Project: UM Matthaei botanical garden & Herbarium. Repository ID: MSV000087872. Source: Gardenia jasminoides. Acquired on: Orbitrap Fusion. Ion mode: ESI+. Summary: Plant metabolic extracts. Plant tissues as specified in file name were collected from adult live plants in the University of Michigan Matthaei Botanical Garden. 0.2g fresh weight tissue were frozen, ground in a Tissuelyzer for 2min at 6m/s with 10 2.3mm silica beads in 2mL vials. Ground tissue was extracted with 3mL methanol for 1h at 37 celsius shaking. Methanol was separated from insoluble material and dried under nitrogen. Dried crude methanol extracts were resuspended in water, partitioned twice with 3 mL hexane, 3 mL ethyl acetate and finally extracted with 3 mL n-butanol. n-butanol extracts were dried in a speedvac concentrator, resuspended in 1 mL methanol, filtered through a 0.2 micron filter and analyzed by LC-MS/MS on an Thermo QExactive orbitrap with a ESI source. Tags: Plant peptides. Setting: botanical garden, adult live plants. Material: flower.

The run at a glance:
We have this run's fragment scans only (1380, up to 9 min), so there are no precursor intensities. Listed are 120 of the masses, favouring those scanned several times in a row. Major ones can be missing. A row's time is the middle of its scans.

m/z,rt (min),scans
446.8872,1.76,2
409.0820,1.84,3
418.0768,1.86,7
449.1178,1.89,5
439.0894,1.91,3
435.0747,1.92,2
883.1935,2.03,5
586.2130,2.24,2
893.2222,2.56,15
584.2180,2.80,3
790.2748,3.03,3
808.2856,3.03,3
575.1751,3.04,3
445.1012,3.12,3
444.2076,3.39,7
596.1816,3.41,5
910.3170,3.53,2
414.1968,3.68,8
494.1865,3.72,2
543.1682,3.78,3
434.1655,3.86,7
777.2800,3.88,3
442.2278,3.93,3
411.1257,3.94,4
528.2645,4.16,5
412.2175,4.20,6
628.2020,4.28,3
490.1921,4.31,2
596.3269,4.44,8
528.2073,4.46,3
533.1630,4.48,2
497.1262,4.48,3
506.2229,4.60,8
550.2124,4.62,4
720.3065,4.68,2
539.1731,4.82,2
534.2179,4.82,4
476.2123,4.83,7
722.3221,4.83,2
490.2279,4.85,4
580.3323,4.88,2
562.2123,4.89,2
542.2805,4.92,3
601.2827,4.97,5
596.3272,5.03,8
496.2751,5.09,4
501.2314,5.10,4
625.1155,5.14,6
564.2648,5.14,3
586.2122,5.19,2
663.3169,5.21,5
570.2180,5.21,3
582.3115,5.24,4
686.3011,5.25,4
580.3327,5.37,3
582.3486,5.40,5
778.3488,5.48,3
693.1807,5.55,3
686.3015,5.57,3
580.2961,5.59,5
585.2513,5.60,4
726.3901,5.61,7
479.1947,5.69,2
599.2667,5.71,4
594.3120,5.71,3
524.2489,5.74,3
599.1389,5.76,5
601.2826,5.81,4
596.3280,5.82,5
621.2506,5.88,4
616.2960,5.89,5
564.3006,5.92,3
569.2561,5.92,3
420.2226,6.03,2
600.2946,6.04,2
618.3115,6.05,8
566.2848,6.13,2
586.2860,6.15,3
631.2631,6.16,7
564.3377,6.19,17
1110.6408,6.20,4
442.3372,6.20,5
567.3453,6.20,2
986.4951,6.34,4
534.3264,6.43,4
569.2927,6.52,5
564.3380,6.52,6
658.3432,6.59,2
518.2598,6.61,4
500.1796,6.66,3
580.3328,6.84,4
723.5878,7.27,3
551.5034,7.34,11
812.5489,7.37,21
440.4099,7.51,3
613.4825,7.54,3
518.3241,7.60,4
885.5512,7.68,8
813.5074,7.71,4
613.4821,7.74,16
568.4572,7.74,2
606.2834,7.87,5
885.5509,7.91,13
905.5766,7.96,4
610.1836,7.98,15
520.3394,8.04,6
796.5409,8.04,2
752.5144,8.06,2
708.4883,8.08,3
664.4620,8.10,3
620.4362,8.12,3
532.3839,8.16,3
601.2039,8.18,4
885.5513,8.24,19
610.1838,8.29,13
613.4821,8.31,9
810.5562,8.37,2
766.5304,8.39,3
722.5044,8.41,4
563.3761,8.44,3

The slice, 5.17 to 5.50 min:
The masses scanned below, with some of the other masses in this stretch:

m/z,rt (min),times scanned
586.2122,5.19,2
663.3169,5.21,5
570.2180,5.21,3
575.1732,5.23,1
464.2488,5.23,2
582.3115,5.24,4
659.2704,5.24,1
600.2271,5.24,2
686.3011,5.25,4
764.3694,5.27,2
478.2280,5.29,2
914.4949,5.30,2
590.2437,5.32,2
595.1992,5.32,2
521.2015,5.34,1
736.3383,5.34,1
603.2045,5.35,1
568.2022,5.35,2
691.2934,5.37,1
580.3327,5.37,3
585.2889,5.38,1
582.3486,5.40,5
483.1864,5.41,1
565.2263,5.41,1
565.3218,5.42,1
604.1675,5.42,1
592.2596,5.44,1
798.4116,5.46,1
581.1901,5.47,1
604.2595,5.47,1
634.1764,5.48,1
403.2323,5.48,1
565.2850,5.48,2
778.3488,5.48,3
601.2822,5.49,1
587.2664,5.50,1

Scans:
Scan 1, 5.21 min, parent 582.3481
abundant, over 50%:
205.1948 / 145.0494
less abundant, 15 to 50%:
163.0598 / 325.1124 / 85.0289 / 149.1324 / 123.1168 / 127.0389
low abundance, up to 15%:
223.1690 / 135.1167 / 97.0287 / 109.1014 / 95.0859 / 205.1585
Ion C27H52NO12+, likely [M+NH4]+ of C27H48O12; structure open. (p = 1.00). Likely class: Prenol lipids.
Possible structures for C27H48O12 [M+NH4]+ (probability):
Dendronobiloside a, CC(C)C1CCC2(C)C(COC3OC(CO)C(O)C(O)C3O)CCC2C1COC1OC(CO)C(O)C(O)C1O, p=0.39
not listed, p=0.61
Assigned peaks:
85.0289: C4H5O2+
95.0859: C7H11+
97.0287: C5H5O2+
109.1014: C8H13+
123.1168: C9H15+
127.0389: C6H7O3+
135.1167: C10H15+
145.0494: C6H9O4+
149.1324: C11H17+
163.0598: C6H11O5+
205.1585: C14H21O+
205.1948: C15H25+
223.1690: C14H23O2+
325.1124: C12H21O10+

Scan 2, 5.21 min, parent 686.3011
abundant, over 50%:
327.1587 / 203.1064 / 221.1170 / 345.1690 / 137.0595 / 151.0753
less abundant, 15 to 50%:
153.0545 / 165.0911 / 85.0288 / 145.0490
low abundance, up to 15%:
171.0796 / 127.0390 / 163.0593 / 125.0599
Ion C32H48NO15+, likely [M+NH4]+ of C32H44O15; structure open. (p = 0.99). Likely class: Lignan glycosides.
Assigned peaks:
85.0288: C4H5O2+
125.0599: C7H9O2+
127.0390: C6H7O3+
137.0595: C8H9O2+
145.0490: C6H9O4+
151.0753: C9H11O2+
153.0545: C8H9O3+
163.0593: C6H11O5+
165.0911: C10H13O2+
171.0796: C12H11O+
203.1064: C13H15O2+
221.1170: C13H17O3+
327.1587: C20H23O4+
345.1690: C20H25O5+

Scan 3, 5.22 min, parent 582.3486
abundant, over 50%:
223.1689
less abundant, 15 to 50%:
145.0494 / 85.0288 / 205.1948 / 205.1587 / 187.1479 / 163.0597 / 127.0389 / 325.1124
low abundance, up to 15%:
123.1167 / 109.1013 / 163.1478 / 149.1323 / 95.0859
Ion C27H52NO12+, likely [M+NH4]+ of C27H48O12; structure open. (p = 0.83). Likely class: Prenol lipids.
Possible structures for C27H48O12 [M+NH4]+ (probability):
Dendronobiloside a, CC(C)C1CCC2(C)C(COC3OC(CO)C(O)C(O)C3O)CCC2C1COC1OC(CO)C(O)C(O)C1O, p=0.36
not listed, p=0.64
Assigned peaks:
85.0288: C4H5O2+
95.0859: C7H11+
109.1013: C8H13+
123.1167: C9H15+
127.0389: C6H7O3+
145.0494: C6H9O4+
149.1323: C11H17+
163.0597: C6H11O5+
163.1478: C12H19+
187.1479: C14H19+
205.1587: C14H21O+
205.1948: C15H25+
223.1689: C14H23O2+
325.1124: C12H21O10+

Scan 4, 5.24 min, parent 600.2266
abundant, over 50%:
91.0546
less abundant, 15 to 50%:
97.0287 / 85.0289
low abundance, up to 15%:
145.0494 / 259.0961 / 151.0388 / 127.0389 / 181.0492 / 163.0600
Ion C27H38NO14+, likely [M+NH4]+ of C27H34O14; structure open. (p = 0.99).
Assigned peaks:
85.0289: C4H5O2+
91.0546: C7H7+
97.0287: C5H5O2+
127.0389: C6H7O3+
145.0494: C6H9O4+
151.0388: C8H7O3+
259.0961: C15H15O4+

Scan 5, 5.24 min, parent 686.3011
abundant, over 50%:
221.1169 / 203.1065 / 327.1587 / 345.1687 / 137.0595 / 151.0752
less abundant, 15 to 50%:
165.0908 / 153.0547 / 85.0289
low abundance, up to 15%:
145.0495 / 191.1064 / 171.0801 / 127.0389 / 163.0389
Ion C32H48NO15+, likely [M+NH4]+ of C32H44O15; structure open. (p = 0.99). Likely class: Lignan glycosides.
Assigned peaks:
85.0289: C4H5O2+
127.0389: C6H7O3+
137.0595: C8H9O2+
145.0495: C6H9O4+
151.0752: C9H11O2+
153.0547: C8H9O3+
163.0389: C9H7O3+
165.0908: C10H13O2+
171.0801: C12H11O+
191.1064: C12H15O2+
203.1065: C13H15O2+
221.1169: C13H17O3+
327.1587: C20H23O4+
345.1687: C20H25O5+

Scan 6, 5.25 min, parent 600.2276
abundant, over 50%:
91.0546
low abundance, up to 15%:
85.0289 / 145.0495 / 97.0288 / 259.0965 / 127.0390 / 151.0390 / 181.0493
Ion C27H38NO14+, likely [M+NH4]+ of C27H34O14; structure open. (p = 0.99).
Assigned peaks:
85.0289: C4H5O2+
91.0546: C7H7+
97.0288: C5H5O2+
127.0390: C6H7O3+
145.0495: C6H9O4+
151.0390: C8H7O3+
259.0965: C15H15O4+

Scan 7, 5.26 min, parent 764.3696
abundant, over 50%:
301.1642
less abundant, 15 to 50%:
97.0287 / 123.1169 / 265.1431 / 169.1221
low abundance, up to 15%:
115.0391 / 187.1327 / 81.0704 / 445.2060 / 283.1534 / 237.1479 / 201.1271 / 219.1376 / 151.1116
Tentative composition C35H58NO17+. (p = 0.51).
Assigned peaks:
81.0704: C6H9+
97.0287: C5H5O2+
115.0391: C5H7O3+
123.1169: C9H15+
151.1116: C10H15O+
169.1221: C10H17O2+
187.1327: C10H19O3+
201.1271: C14H17O+
219.1376: C14H19O2+
237.1479: C14H21O3+
265.1431: C15H21O4+
283.1534: C15H23O5+
301.1642: C15H25O6+
445.2060: C21H33O10+

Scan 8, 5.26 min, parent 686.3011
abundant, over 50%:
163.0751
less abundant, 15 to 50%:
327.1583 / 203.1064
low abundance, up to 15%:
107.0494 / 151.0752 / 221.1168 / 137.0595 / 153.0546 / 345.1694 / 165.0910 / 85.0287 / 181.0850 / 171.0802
Ion C32H48NO15+, likely [M+NH4]+ of C32H44O15; structure open. (p = 0.96).
Possible structures for C32H44O15 [M+NH4]+ (probability):
CC=Cc1ccc(OC(C)C(OC2OC(CO)C(O)C(O)C2O)c2ccc(OC3OC(CO)C(O)C(O)C3O)c(OC)c2)c(OC)c1 (in silico), p=0.10
not listed, p=0.90
Assigned peaks:
85.0287: C4H5O2+
107.0494: C7H7O+
137.0595: C8H9O2+
151.0752: C9H11O2+
153.0546: C8H9O3+
163.0751: C10H11O2+
165.0910: C10H13O2+
203.1064: C13H15O2+
221.1168: C13H17O3+
327.1583: C20H23O4+
345.1694: C20H25O5+

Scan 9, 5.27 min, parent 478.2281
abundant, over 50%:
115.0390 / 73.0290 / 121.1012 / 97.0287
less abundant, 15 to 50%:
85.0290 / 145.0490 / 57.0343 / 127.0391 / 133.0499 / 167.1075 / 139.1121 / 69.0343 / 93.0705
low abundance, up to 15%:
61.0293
Ion C21H36NO11+, likely [M+NH4]+ of C21H32O11; structure open. (p = 0.97).
Possible structures for C21H32O11 [M+NH4]+ (probability):
CC1(C)C2CC=C(C(=O)OC3OC(COC4OCC(O)C(O)C4O)C(O)C(O)C3O)C1C2, p=0.21
C=C(C)C1CC=C(C(=O)OC2OC(COC3OCC(O)C(O)C3O)C(O)C(O)C2O)CC1, p=0.09
not listed, p=0.70
Assigned peaks:
57.0343: C3H5O+
61.0293: C2H5O2+
69.0343: C4H5O+
73.0290: C3H5O2+
85.0290: C4H5O2+
93.0705: C7H9+
97.0287: C5H5O2+
115.0390: C5H7O3+
121.1012: C9H13+
127.0391: C6H7O3+
133.0499: C5H9O4+
139.1121: C9H15O+
145.0490: C6H9O4+
167.1075: C10H15O2+

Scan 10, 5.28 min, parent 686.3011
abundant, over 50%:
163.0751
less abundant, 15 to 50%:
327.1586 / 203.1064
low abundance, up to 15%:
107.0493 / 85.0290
Ion C32H48NO15+, likely [M+NH4]+ of C32H44O15; structure open. (p = 0.99).
Possible structures for C32H44O15 [M+NH4]+ (probability):
CC=Cc1ccc(OC(C)C(OC2OC(CO)C(O)C(O)C2O)c2ccc(OC3OC(CO)C(O)C(O)C3O)c(OC)c2)c(OC)c1 (in silico), p=0.10
not listed, p=0.90
Assigned peaks:
107.0493: C7H7O+
163.0751: C10H11O2+
203.1064: C13H15O2+
327.1586: C20H23O4+

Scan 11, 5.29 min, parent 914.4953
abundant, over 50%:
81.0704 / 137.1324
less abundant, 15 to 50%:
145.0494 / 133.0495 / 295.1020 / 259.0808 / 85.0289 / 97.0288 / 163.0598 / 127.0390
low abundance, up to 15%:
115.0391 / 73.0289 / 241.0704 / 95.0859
Tentative composition C42H76NO20+. (p = 0.51).
Assigned peaks:
73.0289: C3H5O2+
81.0704: C6H9+
85.0289: C4H5O2+
95.0859: C7H11+
97.0288: C5H5O2+
115.0391: C5H7O3+
127.0390: C6H7O3+
133.0495: C5H9O4+
137.1324: C10H17+
145.0494: C6H9O4+
163.0598: C6H11O5+
241.0704: C11H13O6+
259.0808: C11H15O7+
295.1020: C11H19O9+

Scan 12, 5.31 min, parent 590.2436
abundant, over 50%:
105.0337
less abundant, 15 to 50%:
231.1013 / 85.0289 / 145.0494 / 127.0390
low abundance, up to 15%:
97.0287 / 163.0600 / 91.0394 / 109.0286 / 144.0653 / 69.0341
Ion C26H40NO14+, likely [M+NH4]+ of C26H36O14; structure open. (p = 0.97).
Assigned peaks:
85.0289: C4H5O2+
97.0287: C5H5O2+
105.0337: C7H5O+
127.0390: C6H7O3+
145.0494: C6H9O4+
163.0600: C6H11O5+
231.1013: C14H15O3+

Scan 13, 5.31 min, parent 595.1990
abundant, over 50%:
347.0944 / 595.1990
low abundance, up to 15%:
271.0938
Comes out with scan 12, and the two masses fit one molecule, C26H36O14, as [M+NH4]+ there and [M+Na]+ here. That would make the ion C26H36NaO14+.
Possible structures for C26H36O14 [M+Na]+ (probability):
omubioside, CC1(C)C=Cc2c(ccc(CCC(=O)O)c2OC2OC(COC3OC(CO)C(O)C(O)C3O)C(O)C(O)C2O)O1, p=0.10
not listed, p=0.90
Assigned peaks:
271.0938: C14H16NaO4+
347.0944: C12H20NaO10+
595.1990: C26H36NaO14+ precursor

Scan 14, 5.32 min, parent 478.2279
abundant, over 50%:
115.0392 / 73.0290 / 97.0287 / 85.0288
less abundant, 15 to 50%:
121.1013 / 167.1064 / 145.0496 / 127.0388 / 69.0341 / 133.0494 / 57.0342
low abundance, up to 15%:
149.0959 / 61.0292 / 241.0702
Ion C21H36NO11+, likely [M+NH4]+ of C21H32O11; structure open. (p = 0.98).
Possible structures for C21H32O11 [M+NH4]+ (probability):
CC1(C)C2CC=C(C(=O)OC3OC(COC4OCC(O)C(O)C4O)C(O)C(O)C3O)C1C2, p=0.21
C=C(C)C1CC=C(C(=O)OC2OC(COC3OCC(O)C(O)C3O)C(O)C(O)C2O)CC1, p=0.09
not listed, p=0.70
Assigned peaks:
57.0342: C3H5O+
61.0292: C2H5O2+
69.0341: C4H5O+
73.0290: C3H5O2+
85.0288: C4H5O2+
97.0287: C5H5O2+
115.0392: C5H7O3+
121.1013: C9H13+
127.0388: C6H7O3+
133.0494: C5H9O4+
145.0496: C6H9O4+
149.0959: C10H13O+
167.1064: C10H15O2+
241.0702: C11H13O6+

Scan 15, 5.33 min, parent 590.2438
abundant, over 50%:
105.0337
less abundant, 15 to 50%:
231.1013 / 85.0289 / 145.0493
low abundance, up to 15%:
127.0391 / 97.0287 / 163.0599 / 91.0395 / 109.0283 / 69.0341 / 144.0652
Ion C26H40NO14+, likely [M+NH4]+ of C26H36O14; structure open. (p = 0.97).
Assigned peaks:
85.0289: C4H5O2+
97.0287: C5H5O2+
105.0337: C7H5O+
127.0391: C6H7O3+
145.0493: C6H9O4+
163.0599: C6H11O5+
231.1013: C14H15O3+

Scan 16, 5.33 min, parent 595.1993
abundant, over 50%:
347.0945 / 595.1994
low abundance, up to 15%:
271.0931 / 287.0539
Elutes with scan 12, and together they fit one molecule, C26H36O14, as [M+NH4]+ there and [M+Na]+ here. So this ion is probably C26H36NaO14+.
Possible structures for C26H36O14 [M+Na]+ (probability):
omubioside, CC1(C)C=Cc2c(ccc(CCC(=O)O)c2OC2OC(COC3OC(CO)C(O)C(O)C3O)C(O)C(O)C2O)O1, p=0.10
not listed, p=0.90
Assigned peaks:
271.0931: C14H16NaO4+
347.0945: C12H20NaO10+
595.1994: C26H36NaO14+ precursor

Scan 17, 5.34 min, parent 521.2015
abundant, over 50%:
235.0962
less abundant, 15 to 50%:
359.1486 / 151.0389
Ion C26H33O11+, likely [M+H]+ of C26H32O11; structure open. (p = 0.91). Likely class: Lignan glycosides.
Assigned peaks:
151.0389: C8H7O3+
235.0962: C13H15O4+
359.1486: C20H23O6+

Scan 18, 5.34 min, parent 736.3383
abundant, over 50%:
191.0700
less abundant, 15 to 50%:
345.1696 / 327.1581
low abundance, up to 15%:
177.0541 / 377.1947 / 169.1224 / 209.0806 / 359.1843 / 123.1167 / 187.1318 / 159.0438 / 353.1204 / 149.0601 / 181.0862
Ion C33H54NO17+, likely [M+NH4]+ of C33H50O17; structure open. A better scan would help confirm this. (p = 0.76).
Assigned peaks:
123.1167: C9H15+
159.0438: C10H7O2+
169.1224: C10H17O2+
177.0541: C10H9O3+
191.0700: C11H11O3+
209.0806: C11H13O4+
327.1581: C20H23O4+
345.1696: C20H25O5+
359.1843: C21H27O5+
377.1947: C21H29O6+

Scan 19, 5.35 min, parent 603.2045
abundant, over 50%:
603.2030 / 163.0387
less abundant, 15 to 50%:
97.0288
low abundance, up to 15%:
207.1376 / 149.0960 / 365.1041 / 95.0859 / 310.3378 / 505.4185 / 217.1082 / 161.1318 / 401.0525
Tentative composition C28H36NaO13+. (p = 0.73).
Assigned peaks:
95.0859: C7H11+
97.0288: C5H5O2+
149.0960: C10H13O+
163.0387: C9H7O3+
207.1376: C13H19O2+
603.2030: C28H36NaO13+ precursor

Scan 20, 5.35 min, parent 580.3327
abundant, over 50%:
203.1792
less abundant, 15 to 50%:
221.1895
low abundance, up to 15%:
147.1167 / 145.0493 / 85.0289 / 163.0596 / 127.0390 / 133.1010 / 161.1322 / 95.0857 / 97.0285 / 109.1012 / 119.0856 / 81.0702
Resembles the [M+NH4]+ spectrum of Lyciumoside I (C=CC(C)(CCC=C(C)CCC=C(C)CCC=C(C)COC1OC(CO)C(O)C(O)C1O)OC1OC(CO)C(O)C(O)C1O, m/z 648.3954); the precursor differs by -C5H8. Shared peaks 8, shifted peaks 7. Likely C27H46O12, observed as [M+NH4]+. The link is tentative.
Assigned peaks:
81.0702: C6H9+
95.0857: C7H11+
109.1012: C8H13+
119.0856: C9H11+
133.1010: C10H13+
145.0493: C6H9O4+
147.1167: C11H15+
161.1322: C12H17+
163.0596: C6H11O5+
203.1792: C15H23+
221.1895: C15H25O+

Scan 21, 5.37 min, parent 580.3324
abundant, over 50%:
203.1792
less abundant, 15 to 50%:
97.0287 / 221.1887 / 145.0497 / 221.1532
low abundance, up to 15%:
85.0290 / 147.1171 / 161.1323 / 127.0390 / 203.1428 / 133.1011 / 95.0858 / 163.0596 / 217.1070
Ion C27H50NO12+, likely [M+NH4]+ of C27H46O12; structure open. (p = 0.96).
Assigned peaks:
85.0290: C4H5O2+
95.0858: C7H11+
97.0287: C5H5O2+
127.0390: C6H7O3+
133.1011: C10H13+
145.0497: C6H9O4+
147.1171: C11H15+
161.1323: C12H17+
163.0596: C6H11O5+
203.1428: C14H19O+
203.1792: C15H23+
217.1070: C10H17O5+
221.1532: C14H21O2+

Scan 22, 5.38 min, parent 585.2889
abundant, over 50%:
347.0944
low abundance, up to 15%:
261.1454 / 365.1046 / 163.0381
Elutes with scan 20, and together they fit one molecule, C27H46O12, as [M+NH4]+ there and [M+Na]+ here. The ion is then C27H46NaO12+.
Assigned peaks:
261.1454: C14H22NaO3+
347.0944: C12H20NaO10+
365.1046: C12H22NaO11+

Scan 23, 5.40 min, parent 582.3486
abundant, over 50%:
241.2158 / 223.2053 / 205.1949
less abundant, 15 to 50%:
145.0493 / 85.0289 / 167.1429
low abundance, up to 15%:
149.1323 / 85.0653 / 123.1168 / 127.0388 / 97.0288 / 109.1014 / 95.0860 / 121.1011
Ion C27H52NO12+, likely [M+NH4]+ of C27H48O12; structure open. (p = 0.98).
Assigned peaks:
85.0289: C4H5O2+
85.0653: C5H9O+
95.0860: C7H11+
97.0288: C5H5O2+
109.1014: C8H13+
121.1011: C9H13+
123.1168: C9H15+
127.0388: C6H7O3+
145.0493: C6H9O4+
149.1323: C11H17+
167.1429: C11H19O+
205.1949: C15H25+
223.2053: C15H27O+
241.2158: C15H29O2+

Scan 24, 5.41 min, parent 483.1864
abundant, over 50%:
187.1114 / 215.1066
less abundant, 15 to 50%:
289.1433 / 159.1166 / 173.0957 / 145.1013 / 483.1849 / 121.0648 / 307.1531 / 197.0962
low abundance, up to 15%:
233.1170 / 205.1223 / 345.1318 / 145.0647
Tentative composition C23H31O11+. A better scan would help confirm this. (p = 0.80).
Assigned peaks:
121.0648: C8H9O+
145.0647: C10H9O+
145.1013: C11H13+
159.1166: C12H15+
173.0957: C12H13O+
187.1114: C13H15O+
197.0962: C14H13O+
205.1223: C13H17O2+
215.1066: C14H15O2+
233.1170: C14H17O3+
289.1433: C17H21O4+
307.1531: C17H23O5+
483.1849: C23H31O11+ precursor

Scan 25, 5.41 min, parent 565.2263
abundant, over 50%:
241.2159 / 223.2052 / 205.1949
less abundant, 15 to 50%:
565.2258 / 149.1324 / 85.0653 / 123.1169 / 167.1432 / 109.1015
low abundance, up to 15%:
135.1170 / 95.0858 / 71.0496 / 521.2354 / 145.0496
Tentative composition C26H38NaO12+. A better scan would help confirm this. (p = 0.59).
Assigned peaks:
71.0496: C4H7O+
85.0653: C5H9O+
95.0858: C7H11+
109.1015: C8H13+
123.1169: C9H15+
135.1170: C10H15+
145.0496: C6H9O4+
149.1324: C11H17+
167.1432: C11H19O+
205.1949: C15H25+
223.2052: C15H27O+
241.2159: C15H29O2+
521.2354: C25H38NaO10+ (CO2 lost)
565.2258: C26H38NaO12+ precursor

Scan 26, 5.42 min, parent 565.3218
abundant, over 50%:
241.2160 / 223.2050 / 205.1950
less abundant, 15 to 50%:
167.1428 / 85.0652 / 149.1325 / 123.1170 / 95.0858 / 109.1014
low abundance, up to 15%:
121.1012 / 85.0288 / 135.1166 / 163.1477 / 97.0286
This mass peaks at the same time as that of scan 1, and the two masses fit one molecule, C27H48O12, as [M+NH4]+ there and [M+H]+ here. So this ion is probably C27H49O12+.
Possible structures for C27H48O12 [M+H]+ (probability):
Dendronobiloside a, CC(C)C1CCC2(C)C(COC3OC(CO)C(O)C(O)C3O)CCC2C1COC1OC(CO)C(O)C(O)C1O, p=0.38
not listed, p=0.62
Assigned peaks:
85.0288: C4H5O2+
85.0652: C5H9O+
95.0858: C7H11+
97.0286: C5H5O2+
109.1014: C8H13+
121.1012: C9H13+
123.1170: C9H15+
135.1166: C10H15+
149.1325: C11H17+
163.1477: C12H19+
167.1428: C11H19O+
205.1950: C15H25+
223.2050: C15H27O+
241.2160: C15H29O2+

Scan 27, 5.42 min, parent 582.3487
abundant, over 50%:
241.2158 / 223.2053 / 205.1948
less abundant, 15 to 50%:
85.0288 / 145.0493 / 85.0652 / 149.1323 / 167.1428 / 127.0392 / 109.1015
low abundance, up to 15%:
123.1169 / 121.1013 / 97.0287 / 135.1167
Ion C27H52NO12+, likely [M+NH4]+ of C27H48O12; structure open. (p = 0.98).
Assigned peaks:
85.0288: C4H5O2+
85.0652: C5H9O+
97.0287: C5H5O2+
109.1015: C8H13+
121.1013: C9H13+
123.1169: C9H15+
127.0392: C6H7O3+
135.1167: C10H15+
145.0493: C6H9O4+
149.1323: C11H17+
167.1428: C11H19O+
205.1948: C15H25+
223.2053: C15H27O+
241.2158: C15H29O2+

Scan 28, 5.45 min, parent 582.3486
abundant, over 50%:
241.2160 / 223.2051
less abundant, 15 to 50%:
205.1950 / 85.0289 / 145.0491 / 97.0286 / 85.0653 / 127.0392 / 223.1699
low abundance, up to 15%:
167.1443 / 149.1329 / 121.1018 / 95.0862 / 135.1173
Ion C27H52NO12+, likely [M+NH4]+ of C27H48O12; structure open. (p = 0.96).
Assigned peaks:
85.0289: C4H5O2+
85.0653: C5H9O+
95.0862: C7H11+
97.0286: C5H5O2+
121.1018: C9H13+
127.0392: C6H7O3+
135.1173: C10H15+
145.0491: C6H9O4+
149.1329: C11H17+
205.1950: C15H25+
223.1699: C14H23O2+
223.2051: C15H27O+
241.2160: C15H29O2+

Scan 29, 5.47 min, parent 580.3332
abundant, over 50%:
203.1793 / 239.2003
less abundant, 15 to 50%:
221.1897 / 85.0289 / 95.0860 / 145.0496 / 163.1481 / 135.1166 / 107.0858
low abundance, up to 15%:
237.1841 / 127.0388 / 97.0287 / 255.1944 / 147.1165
Ion C27H50NO12+, likely [M+NH4]+ of C27H46O12; structure open. (p = 0.95).
Assigned peaks:
85.0289: C4H5O2+
95.0860: C7H11+
97.0287: C5H5O2+
107.0858: C8H11+
127.0388: C6H7O3+
135.1166: C10H15+
145.0496: C6H9O4+
147.1165: C11H15+
163.1481: C12H19+
203.1793: C15H23+
221.1897: C15H25O+
237.1841: C15H25O2+
239.2003: C15H27O2+

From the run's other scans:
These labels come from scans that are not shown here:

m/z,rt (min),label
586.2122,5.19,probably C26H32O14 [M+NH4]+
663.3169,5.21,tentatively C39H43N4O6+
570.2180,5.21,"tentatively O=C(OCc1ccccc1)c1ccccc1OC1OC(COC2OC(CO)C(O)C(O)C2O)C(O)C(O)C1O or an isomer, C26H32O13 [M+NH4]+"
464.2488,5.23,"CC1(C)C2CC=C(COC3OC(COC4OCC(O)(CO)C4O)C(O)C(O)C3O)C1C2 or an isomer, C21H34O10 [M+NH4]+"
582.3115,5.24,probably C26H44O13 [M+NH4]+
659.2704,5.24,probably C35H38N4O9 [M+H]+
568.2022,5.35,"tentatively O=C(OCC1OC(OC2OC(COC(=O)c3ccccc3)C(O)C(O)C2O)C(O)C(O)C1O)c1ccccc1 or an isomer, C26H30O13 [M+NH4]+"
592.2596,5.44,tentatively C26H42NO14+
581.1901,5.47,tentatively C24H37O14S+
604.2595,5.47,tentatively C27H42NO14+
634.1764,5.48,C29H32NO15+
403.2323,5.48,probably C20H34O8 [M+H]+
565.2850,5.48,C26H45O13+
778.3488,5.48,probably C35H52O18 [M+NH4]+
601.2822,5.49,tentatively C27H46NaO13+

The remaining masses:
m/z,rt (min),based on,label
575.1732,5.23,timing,probably [M+Na]+ of the molecule that gives 570.2180 (C26H32O13)
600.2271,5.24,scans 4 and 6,probably C27H34O14 [M+NH4]+
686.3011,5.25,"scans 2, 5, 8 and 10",probably C32H44O15 [M+NH4]+
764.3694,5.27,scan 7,tentatively C35H58NO17+
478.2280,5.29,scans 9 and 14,probably C21H32O11 [M+NH4]+
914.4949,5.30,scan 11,tentatively C42H76NO20+
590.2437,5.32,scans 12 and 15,probably C26H36O14 [M+NH4]+
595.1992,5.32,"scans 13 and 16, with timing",probably [M+Na]+ of the molecule that gives 590.2437 (C26H36O14)
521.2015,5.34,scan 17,probably C26H32O11 [M+H]+
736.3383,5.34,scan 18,probably C33H50O17 [M+NH4]+
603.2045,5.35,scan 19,tentatively C28H36NaO13+
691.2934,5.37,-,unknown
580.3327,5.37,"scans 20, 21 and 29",probably C27H46O12 [M+NH4]+
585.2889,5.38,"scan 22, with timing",probably [M+Na]+ of the molecule that gives 580.3327 (C27H46O12)
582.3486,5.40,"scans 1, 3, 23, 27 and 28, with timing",probably [M+NH4]+ of the molecule that gives 565.3218 (C27H48O12)
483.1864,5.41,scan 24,tentatively C23H31O11+
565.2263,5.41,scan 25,tentatively C26H38NaO12+
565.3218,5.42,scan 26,probably C27H48O12 [M+H]+
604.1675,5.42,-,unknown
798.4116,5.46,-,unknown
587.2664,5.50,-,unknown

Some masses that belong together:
- At 5.21 min, 2 masses probably come from one molecule, tentatively O=C(OCc1ccccc1)c1ccccc1OC1OC(COC2OC(CO)C(O)C(O)C2O)C(O)C(O)C1O or an isomer (C26H32O13): 570.2180 [M+NH4]+ and 575.1732 [M+Na]+.
- At 5.32 min, 2 masses probably come from one molecule, C26H36O14: 590.2437 [M+NH4]+ and 595.1992 [M+Na]+.
- At 5.37 min, 2 masses probably come from one molecule, C27H46O12: 580.3327 [M+NH4]+ and 585.2889 [M+Na]+.
- At 5.42 min, 2 masses probably come from one molecule, C27H48O12: 565.3218 [M+H]+ and 582.3486 [M+NH4]+.